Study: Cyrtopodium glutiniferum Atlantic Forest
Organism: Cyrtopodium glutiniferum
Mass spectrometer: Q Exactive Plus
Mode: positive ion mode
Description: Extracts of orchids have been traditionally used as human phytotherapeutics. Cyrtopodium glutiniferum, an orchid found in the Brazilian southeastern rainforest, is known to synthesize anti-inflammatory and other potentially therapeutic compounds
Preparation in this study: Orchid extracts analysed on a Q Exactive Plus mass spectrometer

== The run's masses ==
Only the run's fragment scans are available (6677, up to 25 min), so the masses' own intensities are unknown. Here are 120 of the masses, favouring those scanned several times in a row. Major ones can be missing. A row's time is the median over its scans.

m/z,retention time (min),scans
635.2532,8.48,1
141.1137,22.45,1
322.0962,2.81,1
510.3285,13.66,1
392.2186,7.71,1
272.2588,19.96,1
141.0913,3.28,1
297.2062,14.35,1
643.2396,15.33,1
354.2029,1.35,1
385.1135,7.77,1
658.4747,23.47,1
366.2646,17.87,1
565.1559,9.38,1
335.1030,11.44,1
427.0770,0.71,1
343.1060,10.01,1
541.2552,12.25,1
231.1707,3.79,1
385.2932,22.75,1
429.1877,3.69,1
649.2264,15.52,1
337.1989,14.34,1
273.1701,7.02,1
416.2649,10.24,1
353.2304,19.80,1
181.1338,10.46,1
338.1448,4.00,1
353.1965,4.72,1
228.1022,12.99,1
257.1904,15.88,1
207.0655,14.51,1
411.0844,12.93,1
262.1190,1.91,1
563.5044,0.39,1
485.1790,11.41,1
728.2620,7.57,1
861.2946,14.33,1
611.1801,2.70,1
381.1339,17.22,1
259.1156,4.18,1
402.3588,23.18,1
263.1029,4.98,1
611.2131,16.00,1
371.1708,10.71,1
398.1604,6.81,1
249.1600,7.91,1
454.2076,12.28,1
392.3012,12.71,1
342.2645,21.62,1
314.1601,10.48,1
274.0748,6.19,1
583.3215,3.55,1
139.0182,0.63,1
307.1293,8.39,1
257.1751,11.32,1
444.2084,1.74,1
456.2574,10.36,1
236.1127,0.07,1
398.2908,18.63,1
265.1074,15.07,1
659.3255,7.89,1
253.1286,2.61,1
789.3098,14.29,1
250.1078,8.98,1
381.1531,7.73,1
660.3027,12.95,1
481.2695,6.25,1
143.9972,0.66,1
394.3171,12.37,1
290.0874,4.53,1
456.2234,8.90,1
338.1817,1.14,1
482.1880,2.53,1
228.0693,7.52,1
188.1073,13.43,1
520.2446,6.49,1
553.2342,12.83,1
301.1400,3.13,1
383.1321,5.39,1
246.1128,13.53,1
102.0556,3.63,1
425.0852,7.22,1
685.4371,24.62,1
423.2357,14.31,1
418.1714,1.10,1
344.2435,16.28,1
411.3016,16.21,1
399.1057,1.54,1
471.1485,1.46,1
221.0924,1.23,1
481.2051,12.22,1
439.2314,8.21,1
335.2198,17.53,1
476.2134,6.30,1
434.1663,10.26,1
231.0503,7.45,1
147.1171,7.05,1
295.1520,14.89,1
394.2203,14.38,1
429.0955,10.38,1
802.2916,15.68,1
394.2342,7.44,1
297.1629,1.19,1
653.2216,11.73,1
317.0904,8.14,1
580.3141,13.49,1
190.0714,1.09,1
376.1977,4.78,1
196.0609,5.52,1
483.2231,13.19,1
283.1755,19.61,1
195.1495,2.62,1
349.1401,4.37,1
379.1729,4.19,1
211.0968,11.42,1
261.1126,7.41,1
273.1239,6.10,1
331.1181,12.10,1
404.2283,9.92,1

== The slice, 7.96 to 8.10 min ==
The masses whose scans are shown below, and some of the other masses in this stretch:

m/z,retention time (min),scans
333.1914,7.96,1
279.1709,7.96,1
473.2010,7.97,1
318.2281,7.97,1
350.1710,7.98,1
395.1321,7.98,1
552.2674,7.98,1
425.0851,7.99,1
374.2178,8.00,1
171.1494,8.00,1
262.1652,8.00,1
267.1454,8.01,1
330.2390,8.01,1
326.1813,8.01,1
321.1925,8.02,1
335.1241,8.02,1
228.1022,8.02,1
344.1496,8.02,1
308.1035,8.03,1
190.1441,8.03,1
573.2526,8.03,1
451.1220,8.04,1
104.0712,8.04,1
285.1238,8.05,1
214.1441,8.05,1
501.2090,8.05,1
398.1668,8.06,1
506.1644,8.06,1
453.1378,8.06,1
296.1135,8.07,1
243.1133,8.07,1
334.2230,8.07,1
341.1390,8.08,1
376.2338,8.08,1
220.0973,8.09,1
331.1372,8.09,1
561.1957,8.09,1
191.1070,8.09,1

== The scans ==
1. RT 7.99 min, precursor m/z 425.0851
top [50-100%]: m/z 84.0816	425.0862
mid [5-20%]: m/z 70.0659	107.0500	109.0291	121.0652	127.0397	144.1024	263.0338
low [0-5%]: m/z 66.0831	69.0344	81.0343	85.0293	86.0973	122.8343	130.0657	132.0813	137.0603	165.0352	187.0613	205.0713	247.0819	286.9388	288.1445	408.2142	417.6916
Mass differences fit C6H10O5 to 263.0338. Small ions: 144.1024 C7H14NO2+, 127.0397 C6H7O3+, 121.0652 C8H9O+, 109.0291 C6H5O2+, 107.0500 C7H7O+, 84.0816 C5H10N+, 70.0659 C4H8N+. Commonly read as 84.0816 (lysine or pipecolate immonium), though other structures fit.

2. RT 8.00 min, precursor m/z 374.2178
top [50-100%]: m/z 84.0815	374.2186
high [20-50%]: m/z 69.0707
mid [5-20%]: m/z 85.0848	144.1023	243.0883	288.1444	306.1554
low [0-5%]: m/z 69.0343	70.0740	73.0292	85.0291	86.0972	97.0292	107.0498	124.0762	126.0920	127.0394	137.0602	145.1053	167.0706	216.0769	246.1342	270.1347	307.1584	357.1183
Tentative composition C18H32NO7+. Confidence 0.66.
Peaks: m/z 69.0707 C5H9+ | m/z 84.0815 C5H10N+ | m/z 144.1023 C7H14NO2+ | m/z 243.0883 C11H15O6+ | m/z 374.2186 C18H32NO7+ precursor

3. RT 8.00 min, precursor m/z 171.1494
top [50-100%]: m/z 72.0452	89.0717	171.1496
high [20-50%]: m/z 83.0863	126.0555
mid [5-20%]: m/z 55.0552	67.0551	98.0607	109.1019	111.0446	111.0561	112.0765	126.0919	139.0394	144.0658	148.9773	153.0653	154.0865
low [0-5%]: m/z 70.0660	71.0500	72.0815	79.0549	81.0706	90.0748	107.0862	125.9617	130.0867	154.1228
C9H19N2O+; most likely C9H18N2O as [M+H]+. No structure assigned. Confidence 0.94.
Chance of each structure for C9H18N2O [M+H]+: 0.20 3-Cyclohexyl-1,1-dimethylurea, CN(C)C(=O)NC1CCCCC1 | 0.80 something else
Peaks: m/z 55.0552 C4H7+ | m/z 67.0551 C5H7+ | m/z 70.0660 C4H8N+ | m/z 71.0500 C4H7O+ | m/z 72.0452 C3H6NO+ (loss of C6H13N) | m/z 72.0815 C4H10N+ (loss of C5H9NO) | m/z 81.0706 C6H9+ (loss of C3H10N2O) | m/z 83.0863 C6H11+ (loss of C3H8N2O) | m/z 89.0717 C3H9N2O+ (loss of C6H10) | m/z 98.0607 C5H8NO+ (loss of C4H11N) | m/z 107.0862 C8H11+ | m/z 109.1019 C8H13+ (loss of CH6N2O) | m/z 112.0765 C6H10NO+ (loss of C3H9N) | m/z 126.0919 C7H12NO+ (loss of C2H7N) | m/z 171.1496 C9H19N2O+ precursor

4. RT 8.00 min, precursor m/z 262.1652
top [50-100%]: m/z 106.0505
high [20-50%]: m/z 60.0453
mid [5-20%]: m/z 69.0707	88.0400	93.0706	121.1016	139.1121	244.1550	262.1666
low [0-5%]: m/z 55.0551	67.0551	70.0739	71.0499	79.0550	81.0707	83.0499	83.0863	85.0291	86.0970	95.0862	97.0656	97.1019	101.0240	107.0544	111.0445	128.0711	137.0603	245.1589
C12H24NO5+; most likely C12H23NO5 as [M+H]+. No structure assigned. Confidence 0.99.
Peaks: m/z 60.0453 C2H6NO+ | m/z 69.0707 C5H9+ | m/z 81.0707 C6H9+ | m/z 88.0400 C3H6NO2+ | m/z 93.0706 C7H9+ | m/z 97.1019 C7H13+ | m/z 106.0505 C3H8NO3+ | m/z 121.1016 C9H13+ | m/z 139.1121 C9H15O+ | m/z 244.1550 C12H22NO4+ (loss of H2O) | m/z 262.1666 C12H24NO5+ precursor

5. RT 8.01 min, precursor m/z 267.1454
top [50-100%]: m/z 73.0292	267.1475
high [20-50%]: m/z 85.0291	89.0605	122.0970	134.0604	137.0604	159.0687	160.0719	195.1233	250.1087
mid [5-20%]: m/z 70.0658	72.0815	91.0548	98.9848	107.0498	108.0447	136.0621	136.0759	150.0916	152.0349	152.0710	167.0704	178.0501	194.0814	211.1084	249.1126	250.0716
Small ions: 152.0710 C8H10NO2+, 134.0604 C8H8NO+, 122.0970 C8H12N+, 108.0447 C6H6NO+, 91.0548 C7H7+, 89.0605 C4H9O2+, 73.0292 C3H5O2+, 72.0815 C4H10N+, 70.0658 C4H8N+. Commonly read as 91.0548 (benzyl or tropylium), 89.0605 (polyethylene glycol unit), 70.0658 (proline immonium), though other structures fit.

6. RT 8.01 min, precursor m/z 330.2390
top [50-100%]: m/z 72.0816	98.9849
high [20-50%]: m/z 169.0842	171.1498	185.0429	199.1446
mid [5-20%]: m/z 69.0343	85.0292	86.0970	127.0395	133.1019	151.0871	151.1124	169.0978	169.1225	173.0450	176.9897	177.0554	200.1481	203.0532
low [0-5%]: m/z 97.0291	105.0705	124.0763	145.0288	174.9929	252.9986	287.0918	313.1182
C16H32N3O4+; most likely C16H31N3O4 as [M+H]+. No structure assigned. Confidence 0.94.
Chance of each structure for C16H31N3O4 [M+H]+: 0.09 Val-Val-Leu, CC(C)CC(NC(=O)C(NC(=O)C(N)C(C)C)C(C)C)C(=O)O | 0.08 Val-Val-Ile, CCC(C)C(NC(=O)C(NC(=O)C(N)C(C)C)C(C)C)C(=O)O | 0.83 something else
Peaks: m/z 69.0343 C4H5O+ | m/z 72.0816 C4H10N+ | m/z 85.0292 C4H5O2+ | m/z 86.0970 C5H12N+ | m/z 97.0291 C5H5O2+ | m/z 124.0763 C7H10NO+ | m/z 127.0395 C6H7O3+ | m/z 133.1019 C10H13+ | m/z 145.0288 C9H5O2+ | m/z 151.0871 C8H11N2O+ | m/z 151.1124 C10H15O+ | m/z 169.0978 C8H13N2O2+ | m/z 169.1225 C10H17O2+ | m/z 171.1498 C9H19N2O+ | m/z 177.0554 C10H9O3+ | m/z 199.1446 C10H19N2O2+

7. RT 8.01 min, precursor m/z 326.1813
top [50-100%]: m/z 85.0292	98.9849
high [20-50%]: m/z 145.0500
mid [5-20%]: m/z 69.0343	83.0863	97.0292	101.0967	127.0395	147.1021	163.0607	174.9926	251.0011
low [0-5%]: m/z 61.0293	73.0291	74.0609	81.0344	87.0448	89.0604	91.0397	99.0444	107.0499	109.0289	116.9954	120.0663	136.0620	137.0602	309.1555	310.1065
C13H28NO8+; most likely C13H24O8 as [M+NH4]+. No structure assigned. Confidence 0.97.
Peaks: m/z 61.0293 C2H5O2+ | m/z 69.0343 C4H5O+ | m/z 83.0863 C6H11+ | m/z 85.0292 C4H5O2+ | m/z 97.0292 C5H5O2+ | m/z 101.0967 C6H13O+ | m/z 107.0499 C7H7O+ | m/z 109.0289 C6H5O2+ | m/z 127.0395 C6H7O3+ | m/z 145.0500 C6H9O4+ | m/z 147.1021 C7H15O3+ | m/z 163.0607 C6H11O5+

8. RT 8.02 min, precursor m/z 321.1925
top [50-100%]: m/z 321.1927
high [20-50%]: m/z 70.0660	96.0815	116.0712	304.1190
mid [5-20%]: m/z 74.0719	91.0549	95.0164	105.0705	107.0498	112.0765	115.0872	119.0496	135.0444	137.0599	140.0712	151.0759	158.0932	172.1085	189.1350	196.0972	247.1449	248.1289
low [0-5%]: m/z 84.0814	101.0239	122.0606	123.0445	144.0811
Small ions: 172.1085 C7H14N3O2+, 158.0932 C6H12N3O2+, 144.0811 C10H10N+, 140.0712 C7H10NO2+, 122.0606 C7H8NO+, 116.0712 C5H10NO2+, 115.0872 C5H11N2O+, 112.0765 C6H10NO+, 107.0498 C7H7O+, 105.0705 C8H9+, 101.0239 C4H5O3+, 96.0815 C6H10N+, 91.0549 C7H7+, 84.0814 C5H10N+, 74.0719 C2H8N3+, 70.0660 C4H8N+. Commonly read as 91.0549 (benzyl or tropylium), 70.0660 (proline immonium), though other structures fit. Ranked ion formulas (unconfirmed): C16H25N4O3+, score 0.43. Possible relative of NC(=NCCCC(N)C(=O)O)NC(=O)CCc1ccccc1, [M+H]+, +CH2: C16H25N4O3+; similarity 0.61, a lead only.

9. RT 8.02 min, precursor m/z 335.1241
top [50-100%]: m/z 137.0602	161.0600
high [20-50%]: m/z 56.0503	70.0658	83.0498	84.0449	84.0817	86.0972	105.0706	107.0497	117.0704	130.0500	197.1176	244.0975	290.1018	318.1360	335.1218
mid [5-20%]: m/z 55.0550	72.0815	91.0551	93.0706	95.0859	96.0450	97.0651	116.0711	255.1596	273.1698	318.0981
C16H19N2O6+; most likely C16H18N2O6 as [M+H]+. No structure assigned. This scan alone may not settle the call. Confidence 0.79.
Peaks: m/z 55.0550 C4H7+ | m/z 56.0503 C3H6N+ | m/z 70.0658 C4H8N+ | m/z 72.0815 C4H10N+ | m/z 83.0498 C5H7O+ | m/z 84.0449 C4H6NO+ | m/z 84.0817 C5H10N+ | m/z 86.0972 C5H12N+ | m/z 91.0551 C7H7+ | m/z 93.0706 C7H9+ | m/z 95.0859 C7H11+ | m/z 96.0450 C5H6NO+ | m/z 97.0651 C6H9O+ | m/z 105.0706 C8H9+ | m/z 107.0497 C7H7O+ | m/z 116.0711 C5H10NO2+ | m/z 117.0704 C9H9+ | m/z 130.0500 C5H8NO3+ | m/z 137.0602 C8H9O2+ | m/z 161.0600 C10H9O2+ | m/z 244.0975 C14H14NO3+ (loss of C2H5NO3) | m/z 318.0981 C16H16NO6+ (loss of NH3) | m/z 335.1218 C16H19N2O6+ precursor

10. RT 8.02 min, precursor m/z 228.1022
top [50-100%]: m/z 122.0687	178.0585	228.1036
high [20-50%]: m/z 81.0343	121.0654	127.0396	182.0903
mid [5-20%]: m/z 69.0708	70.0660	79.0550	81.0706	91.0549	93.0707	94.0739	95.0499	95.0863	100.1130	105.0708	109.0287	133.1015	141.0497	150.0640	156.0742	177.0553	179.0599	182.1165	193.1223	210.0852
Small ions: 133.1015 C10H13+, 121.0654 C8H9O+, 109.0287 C6H5O2+, 105.0708 C8H9+, 100.1130 C6H14N+, 95.0863 C7H11+, 95.0499 C6H7O+, 93.0707 C7H9+, 91.0549 C7H7+, 81.0706 C6H9+, 81.0343 C5H5O+, 79.0550 C6H7+, 70.0660 C4H8N+. Commonly read as 91.0549 (benzyl or tropylium), 70.0660 (proline immonium), though other structures fit.

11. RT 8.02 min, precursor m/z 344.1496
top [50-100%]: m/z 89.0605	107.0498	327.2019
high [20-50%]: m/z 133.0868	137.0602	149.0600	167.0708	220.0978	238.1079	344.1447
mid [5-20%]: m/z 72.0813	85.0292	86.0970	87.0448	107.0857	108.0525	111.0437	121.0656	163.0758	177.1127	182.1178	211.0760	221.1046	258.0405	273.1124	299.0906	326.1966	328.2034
Tentative composition C19H22NO5+. Confidence 0.82.
Peaks: m/z 72.0813 C4H10N+ | m/z 85.0292 C4H5O2+ | m/z 86.0970 C5H12N+ | m/z 87.0448 C4H7O2+ | m/z 107.0498 C7H7O+ | m/z 107.0857 C8H11+ | m/z 111.0437 C6H7O2+ | m/z 121.0656 C8H9O+ | m/z 137.0602 C8H9O2+ | m/z 149.0600 C9H9O2+ | m/z 163.0758 C10H11O2+ | m/z 167.0708 C9H11O3+ | m/z 182.1178 C10H16NO2+ | m/z 211.0760 C14H11O2+ | m/z 220.0978 C12H14NO3+ | m/z 238.1079 C12H16NO4+ | m/z 258.0405 C13H8NO5+ (loss of C6H14)

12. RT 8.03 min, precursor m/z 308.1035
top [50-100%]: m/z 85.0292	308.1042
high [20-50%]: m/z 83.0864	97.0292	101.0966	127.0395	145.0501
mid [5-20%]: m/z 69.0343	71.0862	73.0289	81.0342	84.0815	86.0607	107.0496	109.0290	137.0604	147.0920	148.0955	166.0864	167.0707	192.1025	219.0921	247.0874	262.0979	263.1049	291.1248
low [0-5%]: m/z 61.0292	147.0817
Mass differences fit CH2O2 to 262.0979. Small ions: 127.0395 C6H7O3+, 109.0290 C6H5O2+, 107.0496 C7H7O+, 101.0966 C6H13O+, 97.0292 C5H5O2+, 86.0607 C4H8NO+, 85.0292 C4H5O2+, 84.0815 C5H10N+, 83.0864 C6H11+, 81.0342 C5H5O+, 73.0289 C3H5O2+, 71.0862 C5H11+, 69.0343 C4H5O+.

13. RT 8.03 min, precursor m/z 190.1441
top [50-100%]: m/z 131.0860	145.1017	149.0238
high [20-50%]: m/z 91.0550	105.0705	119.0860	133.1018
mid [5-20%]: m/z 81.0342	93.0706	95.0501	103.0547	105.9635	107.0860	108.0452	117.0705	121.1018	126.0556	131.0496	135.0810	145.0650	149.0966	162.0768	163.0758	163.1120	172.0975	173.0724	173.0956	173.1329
Composition C9H20NO3+; not identified further. This ion alone may not settle the call. Some main peaks are unassigned, so the spectrum may be mixed.

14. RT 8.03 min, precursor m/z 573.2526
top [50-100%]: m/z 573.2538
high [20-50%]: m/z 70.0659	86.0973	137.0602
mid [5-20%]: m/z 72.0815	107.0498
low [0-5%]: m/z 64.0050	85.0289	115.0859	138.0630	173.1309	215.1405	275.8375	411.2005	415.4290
Small ions: 107.0498 C7H7O+, 86.0973 C5H12N+, 85.0289 C4H5O2+, 72.0815 C4H10N+, 70.0659 C4H8N+. Commonly read as 86.0973 (leucine or isoleucine immonium), 70.0659 (proline immonium), though other structures fit.

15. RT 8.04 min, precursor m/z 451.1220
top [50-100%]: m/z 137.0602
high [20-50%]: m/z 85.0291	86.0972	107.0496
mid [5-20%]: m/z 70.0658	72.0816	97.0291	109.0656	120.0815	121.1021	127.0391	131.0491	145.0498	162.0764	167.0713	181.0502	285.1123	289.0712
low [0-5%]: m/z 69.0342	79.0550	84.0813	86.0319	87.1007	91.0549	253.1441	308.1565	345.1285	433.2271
Small ions: 167.0713 C9H11O3+, 121.1021 C9H13+, 120.0815 C8H10N+, 109.0656 C7H9O+, 107.0496 C7H7O+, 97.0291 C5H5O2+, 86.0972 C5H12N+, 85.0291 C4H5O2+, 72.0816 C4H10N+, 70.0658 C4H8N+. Commonly read as 86.0972 (leucine or isoleucine immonium), though other structures fit.

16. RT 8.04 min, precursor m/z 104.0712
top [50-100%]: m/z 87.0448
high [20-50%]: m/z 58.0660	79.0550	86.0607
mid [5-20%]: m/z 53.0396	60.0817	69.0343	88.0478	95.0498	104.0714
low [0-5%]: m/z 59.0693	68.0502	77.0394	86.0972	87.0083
C4H10NO2+; most likely C4H9NO2 as [M+H]+. No structure assigned. Confidence 0.99.
Chance of each structure for C4H9NO2 [M+H]+: 0.13 gamma-Aminobutyric acid, NCCCC(=O)O | 0.87 something else
Peaks: m/z 58.0660 C3H8N+ (loss of CH2O2) | m/z 60.0817 C3H10N+ (loss of CO2) | m/z 69.0343 C4H5O+ (loss of H2O + NH3) | m/z 86.0607 C4H8NO+ (loss of H2O) | m/z 87.0448 C4H7O2+ (loss of NH3) | m/z 104.0714 C4H10NO2+ precursor

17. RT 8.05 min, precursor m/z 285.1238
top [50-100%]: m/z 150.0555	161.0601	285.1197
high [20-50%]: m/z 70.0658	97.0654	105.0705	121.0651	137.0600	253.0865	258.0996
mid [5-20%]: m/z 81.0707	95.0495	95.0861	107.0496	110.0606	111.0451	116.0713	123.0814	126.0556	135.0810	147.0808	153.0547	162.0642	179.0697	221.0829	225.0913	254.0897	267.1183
Ranked ion formulas (unconfirmed): C16H17N2O3+, score 0.64. If right, neutral C16H16N2O3, [M+H]+. Under C16H17N2O3+: fragment formulas: 225.0913 C15H13O2+, 161.0601 C10H9O2+, 153.0547 C8H9O3+, 150.0555 C8H8NO2+, 147.0808 C10H11O+, 137.0600 C8H9O2+, 135.0810 C9H11O+, 126.0556 C6H8NO2+, 123.0814 C8H11O+, 121.0651 C8H9O+, 116.0713 C5H10NO2+, 111.0451 C6H7O2+, 110.0606 C6H8NO+, 107.0496 C7H7O+, 105.0705 C8H9+, 97.0654 C6H9O+, 95.0861 C7H11+, 95.0495 C6H7O+, 81.0707 C6H9+, 70.0658 C4H8N+.

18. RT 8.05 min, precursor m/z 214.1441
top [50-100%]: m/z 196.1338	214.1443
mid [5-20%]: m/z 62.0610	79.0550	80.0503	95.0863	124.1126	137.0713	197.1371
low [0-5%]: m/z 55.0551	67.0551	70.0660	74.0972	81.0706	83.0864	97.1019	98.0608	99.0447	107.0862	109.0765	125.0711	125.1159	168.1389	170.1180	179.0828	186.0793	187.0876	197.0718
Composition C11H20NO3+; not identified further. Confidence 0.97.
Peaks: m/z 62.0610 C2H8NO+ | m/z 67.0551 C5H7+ | m/z 79.0550 C6H7+ | m/z 80.0503 C5H6N+ | m/z 81.0706 C6H9+ | m/z 95.0863 C7H11+ | m/z 98.0608 C5H8NO+ | m/z 107.0862 C8H11+ | m/z 124.1126 C8H14N+ (loss of C3H6O3) | m/z 168.1389 C10H18NO+ (loss of CH2O2) | m/z 170.1180 C9H16NO2+ (loss of C2H4O) | m/z 196.1338 C11H18NO2+ (loss of H2O) | m/z 214.1443 C11H20NO3+ precursor

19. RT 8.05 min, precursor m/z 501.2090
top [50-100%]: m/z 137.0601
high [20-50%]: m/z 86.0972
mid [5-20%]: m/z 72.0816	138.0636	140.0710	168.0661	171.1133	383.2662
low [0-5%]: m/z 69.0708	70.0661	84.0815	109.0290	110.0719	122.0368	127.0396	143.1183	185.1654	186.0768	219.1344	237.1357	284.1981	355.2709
Small ions: 171.1133 C8H15N2O2+, 168.0661 C8H10NO3+, 140.0710 C7H10NO2+, 86.0972 C5H12N+, 72.0816 C4H10N+. Commonly read as 86.0972 (leucine or isoleucine immonium), though other structures fit.

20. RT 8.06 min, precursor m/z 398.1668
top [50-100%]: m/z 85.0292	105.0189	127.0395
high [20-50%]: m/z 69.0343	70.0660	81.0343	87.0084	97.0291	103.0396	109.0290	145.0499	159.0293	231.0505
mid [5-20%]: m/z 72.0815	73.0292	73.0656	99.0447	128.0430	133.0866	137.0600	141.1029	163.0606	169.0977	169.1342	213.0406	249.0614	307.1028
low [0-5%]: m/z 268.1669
Composition C15H28NO11+; not identified further. Confidence 0.97.
Peaks: m/z 69.0343 C4H5O+ | m/z 73.0292 C3H5O2+ | m/z 73.0656 C4H9O+ | m/z 81.0343 C5H5O+ | m/z 85.0292 C4H5O2+ | m/z 87.0084 C3H3O3+ | m/z 97.0291 C5H5O2+ | m/z 99.0447 C5H7O2+ | m/z 103.0396 C4H7O3+ | m/z 105.0189 C3H5O4+ | m/z 109.0290 C6H5O2+ | m/z 127.0395 C6H7O3+ | m/z 133.0866 C6H13O3+ | m/z 137.0600 C8H9O2+ | m/z 145.0499 C6H9O4+ | m/z 159.0293 C6H7O5+ | m/z 163.0606 C6H11O5+ | m/z 213.0406 C9H9O6+ | m/z 249.0614 C9H13O8+

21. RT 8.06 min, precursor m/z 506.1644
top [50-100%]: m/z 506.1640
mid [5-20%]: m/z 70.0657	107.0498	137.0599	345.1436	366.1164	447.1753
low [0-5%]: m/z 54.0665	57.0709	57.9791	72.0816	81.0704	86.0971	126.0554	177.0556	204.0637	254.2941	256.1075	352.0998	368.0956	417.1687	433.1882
Small ions: 126.0554 C6H8NO2+, 107.0498 C7H7O+, 86.0971 C5H12N+, 81.0704 C6H9+, 72.0816 C4H10N+, 70.0657 C4H8N+. Commonly read as 70.0657 (proline immonium), though other structures fit.

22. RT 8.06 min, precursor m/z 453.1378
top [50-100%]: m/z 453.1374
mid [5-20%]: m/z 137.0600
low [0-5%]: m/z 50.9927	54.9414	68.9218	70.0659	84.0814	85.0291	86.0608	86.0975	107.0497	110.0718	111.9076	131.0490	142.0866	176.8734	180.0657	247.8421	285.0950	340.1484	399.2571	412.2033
Small ions: 142.0866 C7H12NO2+, 110.0718 C5H8N3+, 107.0497 C7H7O+, 86.0608 C4H8NO+, 85.0291 C4H5O2+, 84.0814 C5H10N+, 70.0659 C4H8N+. Commonly read as 110.0718 (histidine immonium), 84.0814 (lysine or pipecolate immonium), 70.0659 (proline immonium), though other structures fit.

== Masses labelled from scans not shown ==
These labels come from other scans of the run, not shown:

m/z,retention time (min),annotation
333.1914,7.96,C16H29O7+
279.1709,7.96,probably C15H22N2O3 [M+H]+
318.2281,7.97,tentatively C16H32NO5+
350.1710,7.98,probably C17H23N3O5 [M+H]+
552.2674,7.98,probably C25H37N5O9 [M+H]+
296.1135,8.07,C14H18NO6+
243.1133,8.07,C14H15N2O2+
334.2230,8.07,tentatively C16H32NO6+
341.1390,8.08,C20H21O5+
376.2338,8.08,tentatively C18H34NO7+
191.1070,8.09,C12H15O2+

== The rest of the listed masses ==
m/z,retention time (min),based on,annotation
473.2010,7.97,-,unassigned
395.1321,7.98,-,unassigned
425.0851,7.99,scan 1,unassigned
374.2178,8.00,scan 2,tentatively C18H32NO7+
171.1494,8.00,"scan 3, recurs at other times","probably C9H18N2O [M+H]+ (perhaps background, or a peak's tail)"
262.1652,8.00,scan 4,probably C12H23NO5 [M+H]+
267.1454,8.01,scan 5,unassigned
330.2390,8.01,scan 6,probably C16H31N3O4 [M+H]+
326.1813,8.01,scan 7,probably C13H24O8 [M+NH4]+
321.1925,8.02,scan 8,unassigned
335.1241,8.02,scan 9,probably C16H18N2O6 [M+H]+
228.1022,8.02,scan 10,unassigned
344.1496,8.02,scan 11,tentatively C19H22NO5+
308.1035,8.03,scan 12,unassigned
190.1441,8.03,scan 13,probably C9H20NO3+ (the spectrum may be mixed)
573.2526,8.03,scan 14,unassigned
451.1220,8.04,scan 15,unassigned
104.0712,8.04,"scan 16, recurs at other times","probably C4H9NO2 [M+H]+ (perhaps background, or a peak's tail)"
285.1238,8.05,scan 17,unassigned
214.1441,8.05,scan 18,C11H20NO3+
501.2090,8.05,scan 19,unassigned
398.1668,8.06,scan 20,C15H28NO11+
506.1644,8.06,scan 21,unassigned
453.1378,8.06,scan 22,unassigned
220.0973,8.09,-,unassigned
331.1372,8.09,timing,probably [M+Na]+ of the molecule that gives 326.1813 (C13H24O8)
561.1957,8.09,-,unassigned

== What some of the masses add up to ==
- At 8.01 min, 2 masses probably come from one molecule, C13H24O8: 326.1813 [M+NH4]+ and 331.1372 [M+Na]+.